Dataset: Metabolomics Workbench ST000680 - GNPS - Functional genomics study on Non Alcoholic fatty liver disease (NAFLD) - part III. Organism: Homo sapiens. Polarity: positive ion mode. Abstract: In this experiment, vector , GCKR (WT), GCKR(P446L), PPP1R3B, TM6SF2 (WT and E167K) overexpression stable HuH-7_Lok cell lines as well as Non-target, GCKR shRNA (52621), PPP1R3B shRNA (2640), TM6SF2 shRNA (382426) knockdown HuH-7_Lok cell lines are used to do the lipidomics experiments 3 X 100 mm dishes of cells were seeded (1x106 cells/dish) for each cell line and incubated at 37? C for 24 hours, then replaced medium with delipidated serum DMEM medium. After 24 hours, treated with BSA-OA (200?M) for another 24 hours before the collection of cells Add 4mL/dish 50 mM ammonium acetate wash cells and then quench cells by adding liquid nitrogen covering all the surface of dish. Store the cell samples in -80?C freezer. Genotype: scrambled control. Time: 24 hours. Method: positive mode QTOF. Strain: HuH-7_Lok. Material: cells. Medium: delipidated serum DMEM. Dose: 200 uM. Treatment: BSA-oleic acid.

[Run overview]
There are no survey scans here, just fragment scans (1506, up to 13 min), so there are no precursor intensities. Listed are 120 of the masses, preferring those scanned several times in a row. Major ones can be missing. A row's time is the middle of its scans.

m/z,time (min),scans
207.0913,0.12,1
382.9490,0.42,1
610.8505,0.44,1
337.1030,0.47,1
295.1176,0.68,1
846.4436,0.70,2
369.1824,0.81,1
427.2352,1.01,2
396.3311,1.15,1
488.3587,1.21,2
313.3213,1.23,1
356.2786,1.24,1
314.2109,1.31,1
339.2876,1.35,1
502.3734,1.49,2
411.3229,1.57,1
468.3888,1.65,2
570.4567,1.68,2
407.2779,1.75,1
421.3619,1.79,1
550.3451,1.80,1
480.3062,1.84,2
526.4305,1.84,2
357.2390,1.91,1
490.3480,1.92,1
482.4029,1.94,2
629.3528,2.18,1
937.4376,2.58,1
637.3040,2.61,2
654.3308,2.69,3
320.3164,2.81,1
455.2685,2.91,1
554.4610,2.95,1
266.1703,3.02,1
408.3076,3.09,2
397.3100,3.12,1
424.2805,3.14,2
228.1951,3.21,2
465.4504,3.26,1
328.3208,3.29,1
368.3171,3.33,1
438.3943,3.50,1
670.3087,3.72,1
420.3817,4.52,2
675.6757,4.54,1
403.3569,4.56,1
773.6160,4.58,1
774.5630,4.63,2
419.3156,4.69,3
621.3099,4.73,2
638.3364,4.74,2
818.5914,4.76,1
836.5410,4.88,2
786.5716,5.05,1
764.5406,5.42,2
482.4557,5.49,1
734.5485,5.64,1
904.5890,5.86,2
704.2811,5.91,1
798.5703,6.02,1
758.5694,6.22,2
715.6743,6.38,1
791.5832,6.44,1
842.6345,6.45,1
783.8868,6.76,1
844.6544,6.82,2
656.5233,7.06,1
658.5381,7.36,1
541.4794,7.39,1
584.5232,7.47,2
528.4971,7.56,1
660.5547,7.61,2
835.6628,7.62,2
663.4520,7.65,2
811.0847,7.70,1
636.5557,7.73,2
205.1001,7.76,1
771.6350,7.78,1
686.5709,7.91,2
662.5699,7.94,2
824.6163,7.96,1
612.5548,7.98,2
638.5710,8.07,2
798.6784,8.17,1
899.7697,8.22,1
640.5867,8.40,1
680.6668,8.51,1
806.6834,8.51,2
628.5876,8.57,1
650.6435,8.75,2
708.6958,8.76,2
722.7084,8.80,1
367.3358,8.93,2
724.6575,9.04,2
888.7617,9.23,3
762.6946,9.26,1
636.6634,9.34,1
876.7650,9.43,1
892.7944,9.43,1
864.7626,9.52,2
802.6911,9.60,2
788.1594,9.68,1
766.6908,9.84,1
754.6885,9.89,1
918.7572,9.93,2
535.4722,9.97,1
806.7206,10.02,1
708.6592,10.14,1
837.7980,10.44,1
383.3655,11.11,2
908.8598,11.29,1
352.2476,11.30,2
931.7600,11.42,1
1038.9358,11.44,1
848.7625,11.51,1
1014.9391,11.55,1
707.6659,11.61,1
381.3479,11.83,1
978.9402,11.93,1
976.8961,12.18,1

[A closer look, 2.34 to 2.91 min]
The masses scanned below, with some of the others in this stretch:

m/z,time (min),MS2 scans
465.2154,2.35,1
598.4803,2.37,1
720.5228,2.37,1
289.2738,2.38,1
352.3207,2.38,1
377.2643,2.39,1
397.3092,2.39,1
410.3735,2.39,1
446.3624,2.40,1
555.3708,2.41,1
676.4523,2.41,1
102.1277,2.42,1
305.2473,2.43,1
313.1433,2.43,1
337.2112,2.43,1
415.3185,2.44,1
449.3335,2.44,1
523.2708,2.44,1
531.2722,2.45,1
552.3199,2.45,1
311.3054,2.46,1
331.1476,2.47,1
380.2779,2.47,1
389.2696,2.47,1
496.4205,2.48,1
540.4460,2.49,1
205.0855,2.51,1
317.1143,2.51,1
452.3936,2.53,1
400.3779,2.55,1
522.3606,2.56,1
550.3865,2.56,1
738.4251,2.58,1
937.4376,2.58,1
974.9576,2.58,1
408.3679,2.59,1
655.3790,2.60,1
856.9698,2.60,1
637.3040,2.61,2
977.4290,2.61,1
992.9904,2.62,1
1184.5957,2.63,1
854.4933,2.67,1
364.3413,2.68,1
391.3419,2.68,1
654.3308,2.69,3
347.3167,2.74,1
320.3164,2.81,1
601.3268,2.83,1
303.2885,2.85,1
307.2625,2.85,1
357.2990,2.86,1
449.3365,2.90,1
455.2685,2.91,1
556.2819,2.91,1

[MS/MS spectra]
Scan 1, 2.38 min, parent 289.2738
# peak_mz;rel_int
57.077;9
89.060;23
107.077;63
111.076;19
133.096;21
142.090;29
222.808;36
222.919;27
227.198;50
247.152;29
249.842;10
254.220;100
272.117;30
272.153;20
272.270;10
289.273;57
Best ion formula, uncertain: C17H37O3+. Another ion of the same compound would help confirm this.

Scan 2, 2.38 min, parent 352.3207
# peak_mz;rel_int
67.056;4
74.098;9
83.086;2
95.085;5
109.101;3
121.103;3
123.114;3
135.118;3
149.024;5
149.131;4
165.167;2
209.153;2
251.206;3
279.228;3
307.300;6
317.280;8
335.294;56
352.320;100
Best ion formula, uncertain: C22H42NO2+. The call may need more than this one scan. (p = 0.68).
Peak assignments:
83.086 = C6H11+
95.085 = C7H11+
109.101 = C8H13+
149.131 = C11H17+
209.153 = C13H21O2+
307.300 = C21H39O+
335.294 = C22H39O2+
352.320 = precursor

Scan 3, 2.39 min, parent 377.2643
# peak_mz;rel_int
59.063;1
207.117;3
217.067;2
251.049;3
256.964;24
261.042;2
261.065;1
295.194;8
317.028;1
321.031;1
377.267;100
Best ion formula, uncertain: C21H38NaO4+. Another ion of the same compound would help confirm this.

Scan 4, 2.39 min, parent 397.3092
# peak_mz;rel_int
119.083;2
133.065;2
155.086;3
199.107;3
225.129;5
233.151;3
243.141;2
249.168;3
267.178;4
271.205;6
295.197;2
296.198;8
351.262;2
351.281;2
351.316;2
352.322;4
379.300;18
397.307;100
Composition C27H41O2+; not identified further.

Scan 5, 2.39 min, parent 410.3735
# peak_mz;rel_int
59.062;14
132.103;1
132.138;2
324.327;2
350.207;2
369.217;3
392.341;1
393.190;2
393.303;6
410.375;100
Fragments with one fitting formula: 132.138 C7H18NO+, 132.103 C6H14NO2+.

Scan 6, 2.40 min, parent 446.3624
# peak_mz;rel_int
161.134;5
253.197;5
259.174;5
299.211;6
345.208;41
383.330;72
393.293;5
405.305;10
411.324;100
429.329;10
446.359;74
Composition C28H48NO3+; not identified further. This scan alone may not settle the call. (p = 0.94).
Peak assignments:
383.330 = C27H43O+
411.324 = C28H43O2+
446.359 = precursor

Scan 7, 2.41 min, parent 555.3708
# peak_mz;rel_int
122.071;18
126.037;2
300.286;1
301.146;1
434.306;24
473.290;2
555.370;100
Best ion formula, uncertain: C32H51N4O2S+. (p = 0.68). Likely class: Diazines.
Peak assignments:
122.071 = C6H8N3+
126.037 = C6H8NS+
555.370 = precursor
Chance of each structure for C32H51N4O2S [M]+:
CCCCCC=CCC=CCCCCCCCCCC(=O)OCCc1sc[n+](Cc2cnc(C)nc2N)c1C (in silico), p=0.11
CCCCCC=CCC=CCCCCCCCCCC(=O)Nc1nc(C)ncc1C[n+]1csc(CCO)c1C (in silico), p=0.04
other, p=0.85

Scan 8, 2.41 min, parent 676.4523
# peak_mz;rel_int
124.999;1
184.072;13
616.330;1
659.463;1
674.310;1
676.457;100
Ion C35H67NO9P+, likely [M+H]+ of C35H66NO9P; structure open. (p = 0.88).
Peak assignments:
124.999 = C2H6O4P+
184.072 = C5H15NO4P+
676.457 = precursor

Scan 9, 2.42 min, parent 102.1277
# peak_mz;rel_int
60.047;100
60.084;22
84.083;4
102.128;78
Best ion formula, uncertain: C6H16N+.

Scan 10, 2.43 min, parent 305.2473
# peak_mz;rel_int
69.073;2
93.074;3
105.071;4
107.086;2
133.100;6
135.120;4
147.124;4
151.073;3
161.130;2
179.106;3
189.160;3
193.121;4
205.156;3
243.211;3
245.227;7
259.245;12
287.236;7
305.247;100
Composition C20H33O2+; not identified further.

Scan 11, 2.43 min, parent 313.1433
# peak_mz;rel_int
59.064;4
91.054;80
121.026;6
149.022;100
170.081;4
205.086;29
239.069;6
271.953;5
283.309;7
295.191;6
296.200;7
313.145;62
Best ion formula, uncertain: C19H21O4+. Another ion of the same compound would help confirm this. (p = 0.60).
Peak assignments:
91.054 = C7H7+
149.022 = C8H5O3+
205.086 = C12H13O3+
239.069 = C15H11O3+
313.145 = precursor

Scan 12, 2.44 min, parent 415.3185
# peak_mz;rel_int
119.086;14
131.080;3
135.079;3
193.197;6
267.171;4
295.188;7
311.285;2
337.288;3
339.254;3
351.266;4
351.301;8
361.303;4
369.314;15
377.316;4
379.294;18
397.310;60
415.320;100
Ion C27H43O3+, likely [M+H]+ of C27H42O3; structure open. (p = 0.78).
Peak assignments:
119.086 = C9H11+
135.079 = C9H11O+
337.288 = C25H37+
351.266 = C25H35O+
369.314 = C26H41O+
397.310 = C27H41O2+
415.320 = precursor
Chance of each structure for C27H42O3 [M+H]+:
CCC1(C)CCCC2(C)C1CCC1(C)C2CC(O)C2(C)C3=C(CCC12)C(C)OC3=O, p=0.20
other, p=0.80

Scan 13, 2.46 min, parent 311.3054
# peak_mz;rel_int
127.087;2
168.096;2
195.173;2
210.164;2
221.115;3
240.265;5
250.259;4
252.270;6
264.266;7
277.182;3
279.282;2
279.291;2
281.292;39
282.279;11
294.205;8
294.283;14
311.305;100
Composition C19H39N2O+; not identified further. This scan alone may not settle the call.

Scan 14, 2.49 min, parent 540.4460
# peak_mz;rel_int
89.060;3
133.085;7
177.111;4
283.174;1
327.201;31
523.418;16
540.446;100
Ion C28H62NO8+, likely [M+NH4]+ of C28H58O8; structure open. (p = 0.87).
Peak assignments:
283.174 = C12H27O7+
327.201 = C14H31O8+
523.418 = C28H59O8+
540.446 = precursor
Chance of each structure for C28H58O8 [M+NH4]+:
CCCCCCCCCCCCCCOCCOCCOCCOCCOCCOCCOCCO, p=0.26
CCCCCCCCCCCCC(C)OCCOCCOCCOCCOCCOCCOCCO (in silico), p=0.06
other, p=0.68

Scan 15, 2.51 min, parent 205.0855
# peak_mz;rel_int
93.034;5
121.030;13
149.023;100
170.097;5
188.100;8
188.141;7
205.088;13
Likely Monobutyl phthalate, CCCCOC(=O)c1ccccc1C(=O)O (C12H14O4, [M+H-H2O]+). (p = 0.79).
Peak assignments:
93.034 = C6H5O+
149.023 = C8H5O3+ (*C(=O)c1ccccc1C(=O)O)
Chance of each structure for C12H14O4 [M+H-H2O]+:
Monobutyl phthalate, CCCCOC(=O)c1ccccc1C(=O)O, p=0.79
other, p=0.21

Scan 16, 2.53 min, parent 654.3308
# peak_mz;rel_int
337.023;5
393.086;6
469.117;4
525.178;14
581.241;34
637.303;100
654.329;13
[M+NH4]+ of C33H50O8P2; best candidate, uncertain: CC(C)(C)c1ccc(OP2(=O)OCC3(CO2)COP(=O)(Oc2ccc(C(C)(C)C)cc2C(C)(C)C)OC3)c(C(C)(C)C)c1. (p = 0.63).
Peak assignments:
393.086 = C15H23O8P2+
469.117 = C21H27O8P2+
525.178 = C25H35O8P2+
581.241 = C29H43O8P2+
637.303 = C33H51O8P2+
654.329 = precursor
Chance of each structure for C33H50O8P2 [M+NH4]+:
CC(C)(C)c1ccc(OP2(=O)OCC3(CO2)COP(=O)(Oc2ccc(C(C)(C)C)cc2C(C)(C)C)OC3)c(C(C)(C)C)c1, p=0.63
other, p=0.37

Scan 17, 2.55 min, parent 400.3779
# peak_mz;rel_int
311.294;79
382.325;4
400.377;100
Ion C24H50NO3+, likely [M]+ of C24H50NO3; structure open. (p = 0.82).
Peak assignments:
311.294 = C20H39O2+
400.377 = precursor
Chance of each structure for C24H50NO3 [M]+:
2-hydroxyethyl-dimethyl-(2-octadecanoyloxyethyl)azanium, CCCCCCCCCCCCCCCCCC(=O)OCC[N+](C)(C)CCO, p=0.49
other, p=0.51

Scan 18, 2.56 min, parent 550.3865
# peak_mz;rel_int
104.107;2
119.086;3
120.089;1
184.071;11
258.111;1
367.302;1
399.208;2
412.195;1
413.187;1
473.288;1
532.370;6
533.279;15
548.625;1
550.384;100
Composition C28H57NO7P+; not identified further.

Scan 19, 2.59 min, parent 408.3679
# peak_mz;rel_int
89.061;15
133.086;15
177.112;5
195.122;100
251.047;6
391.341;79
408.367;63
Tentatively 2-[2-[2-(2-tetradecoxyethoxy)ethoxy]ethoxy]ethanol, CCCCCCCCCCCCCCOCCOCCOCCOCCO or a related isomer (C22H46O5, [M+NH4]+). (p = 0.51). Likely class: Organooxygen compounds.
Peak assignments:
195.122 = C8H19O5+
391.341 = C22H47O5+
408.367 = precursor

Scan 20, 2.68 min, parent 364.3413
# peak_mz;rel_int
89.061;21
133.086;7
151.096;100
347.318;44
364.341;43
[M+NH4]+ of C20H42O4; probably 2-[2-(2-tetradecoxyethoxy)ethoxy]ethanol, CCCCCCCCCCCCCCOCCOCCOCCO or a near isomer. (p = 0.72).
Peak assignments:
151.096 = C6H15O4+
364.341 = precursor

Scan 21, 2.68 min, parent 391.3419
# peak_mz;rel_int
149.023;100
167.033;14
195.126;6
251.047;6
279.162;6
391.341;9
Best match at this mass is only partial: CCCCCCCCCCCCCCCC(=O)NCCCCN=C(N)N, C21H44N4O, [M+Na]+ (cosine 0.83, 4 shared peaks).

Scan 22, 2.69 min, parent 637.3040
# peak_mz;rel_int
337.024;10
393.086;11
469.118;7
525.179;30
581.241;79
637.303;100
Appears at about the same time as scan 16, and the two masses fit one molecule, C33H50O8P2, as [M+NH4]+ there and [M+H]+ here. The ion is then C33H51O8P2+.
Peak assignments:
393.086 = C15H23O8P2+
469.118 = C21H27O8P2+
525.179 = C25H35O8P2+
581.241 = C29H43O8P2+
637.303 = precursor

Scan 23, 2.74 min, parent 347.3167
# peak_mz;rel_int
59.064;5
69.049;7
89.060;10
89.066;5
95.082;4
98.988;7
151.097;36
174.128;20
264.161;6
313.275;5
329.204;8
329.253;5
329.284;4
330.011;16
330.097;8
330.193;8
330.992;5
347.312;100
Appears at about the same time as scan 20, and together they fit one molecule, C20H42O4, as [M+NH4]+ there and [M+H]+ here. Going by this scan only: Fragments with one fitting formula: 174.128 C12H16N+, 89.060 C4H9O2+. Often a marker: 89.060 (polyethylene glycol unit); isomers are possible.

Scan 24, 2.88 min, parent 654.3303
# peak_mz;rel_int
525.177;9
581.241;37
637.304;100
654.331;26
[M+NH4]+ of C33H50O8P2; best candidate, uncertain: CC(C)(C)c1ccc(OP2(=O)OCC3(CO2)COP(=O)(Oc2ccc(C(C)(C)C)cc2C(C)(C)C)OC3)c(C(C)(C)C)c1. This scan alone may not settle the call. (p = 0.57).
Peak assignments:
525.177 = C25H35O8P2+
581.241 = C29H43O8P2+
637.304 = C33H51O8P2+
654.331 = precursor
Chance of each structure for C33H50O8P2 [M+NH4]+:
CC(C)(C)c1ccc(OP2(=O)OCC3(CO2)COP(=O)(Oc2ccc(C(C)(C)C)cc2C(C)(C)C)OC3)c(C(C)(C)C)c1, p=0.57
other, p=0.43

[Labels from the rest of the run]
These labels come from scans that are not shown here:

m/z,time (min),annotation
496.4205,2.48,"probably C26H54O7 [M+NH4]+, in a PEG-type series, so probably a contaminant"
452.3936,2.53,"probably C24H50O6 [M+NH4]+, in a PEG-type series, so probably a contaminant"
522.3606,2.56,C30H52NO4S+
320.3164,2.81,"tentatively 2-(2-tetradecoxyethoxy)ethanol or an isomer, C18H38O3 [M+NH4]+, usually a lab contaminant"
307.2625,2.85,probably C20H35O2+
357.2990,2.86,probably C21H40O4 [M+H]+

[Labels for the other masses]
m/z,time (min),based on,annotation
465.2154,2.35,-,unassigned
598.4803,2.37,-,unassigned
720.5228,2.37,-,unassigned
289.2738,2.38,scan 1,tentatively C17H37O3+
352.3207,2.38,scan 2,tentatively C22H42NO2+
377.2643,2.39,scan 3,tentatively C21H38NaO4+
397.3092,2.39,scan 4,probably C27H41O2+
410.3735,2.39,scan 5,unassigned
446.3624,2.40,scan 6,probably C28H48NO3+
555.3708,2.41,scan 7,tentatively C32H51N4O2S+
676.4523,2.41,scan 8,probably C35H66NO9P [M+H]+
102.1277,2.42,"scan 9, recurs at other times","tentatively C6H16N+ (perhaps background, or a peak's tail)"
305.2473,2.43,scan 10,probably C20H33O2+
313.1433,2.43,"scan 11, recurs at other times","tentatively C19H21O4+ (perhaps background, or a peak's tail)"
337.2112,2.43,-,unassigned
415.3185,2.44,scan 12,probably C27H42O3 [M+H]+
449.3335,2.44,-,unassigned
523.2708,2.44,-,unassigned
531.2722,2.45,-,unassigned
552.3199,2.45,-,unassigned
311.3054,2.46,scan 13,probably C19H39N2O+
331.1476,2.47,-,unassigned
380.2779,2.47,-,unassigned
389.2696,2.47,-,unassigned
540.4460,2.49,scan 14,"probably C28H58O8 [M+NH4]+, in a PEG-type series, so probably a contaminant"
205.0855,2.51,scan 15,"likely Monobutyl phthalate, C12H14O4 [M+H-H2O]+, usually a lab contaminant"
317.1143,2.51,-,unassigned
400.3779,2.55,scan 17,probably C24H50NO3 [M]+
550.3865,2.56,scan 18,probably C28H57NO7P+
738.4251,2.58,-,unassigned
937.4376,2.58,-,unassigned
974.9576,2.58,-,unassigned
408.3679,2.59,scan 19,"tentatively 2-[2-[2-(2-tetradecoxyethoxy)ethoxy]ethoxy]ethanol or an isomer, C22H46O5 [M+NH4]+, usually a lab contaminant"
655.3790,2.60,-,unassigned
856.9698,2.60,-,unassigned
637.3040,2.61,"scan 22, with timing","probably [M+H]+ of the molecule that gives 654.3308 (C33H50O8P2), usually a lab contaminant"
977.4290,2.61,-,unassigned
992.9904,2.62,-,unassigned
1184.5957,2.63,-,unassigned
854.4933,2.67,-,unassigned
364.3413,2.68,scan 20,"likely 2-[2-(2-tetradecoxyethoxy)ethoxy]ethanol or an isomer, C20H42O4 [M+NH4]+, usually a lab contaminant"
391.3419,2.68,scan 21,unassigned
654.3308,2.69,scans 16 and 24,"tentatively CC(C)(C)c1ccc(OP2(=O)OCC3(CO2)COP(=O)(Oc2ccc(C(C)(C)C)cc2C(C)(C)C)OC3)c(C(C)(C)C)c1, C33H50O8P2 [M+NH4]+, usually a lab contaminant"
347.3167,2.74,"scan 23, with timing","probably [M+H]+ of the molecule that gives 364.3413 (likely 2-[2-(2-tetradecoxyethoxy)ethoxy]ethanol or an isomer), usually a lab contaminant"
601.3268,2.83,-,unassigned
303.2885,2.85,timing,"probably [M+H]+ of the molecule that gives 320.3164 (tentatively 2-(2-tetradecoxyethoxy)ethanol or an isomer), usually a lab contaminant"
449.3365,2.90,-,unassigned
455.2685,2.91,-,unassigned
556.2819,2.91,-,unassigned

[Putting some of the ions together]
- At 2.68 min, 2 masses probably come from one molecule, likely 2-[2-(2-tetradecoxyethoxy)ethoxy]ethanol or an isomer (C20H42O4), usually a lab contaminant: 364.3413 [M+NH4]+ and 347.3167 [M+H]+.
- At 2.69 min, 2 masses probably come from one molecule, tentatively CC(C)(C)c1ccc(OP2(=O)OCC3(CO2)COP(=O)(Oc2ccc(C(C)(C)C)cc2C(C)(C)C)OC3)c(C(C)(C)C)c1 (C33H50O8P2), usually a lab contaminant: 654.3308 [M+NH4]+ and 637.3040 [M+H]+.
- At 2.81 min, 2 masses probably come from one molecule, tentatively 2-(2-tetradecoxyethoxy)ethanol or an isomer (C18H38O3), usually a lab contaminant: 320.3164 [M+NH4]+ and 303.2885 [M+H]+.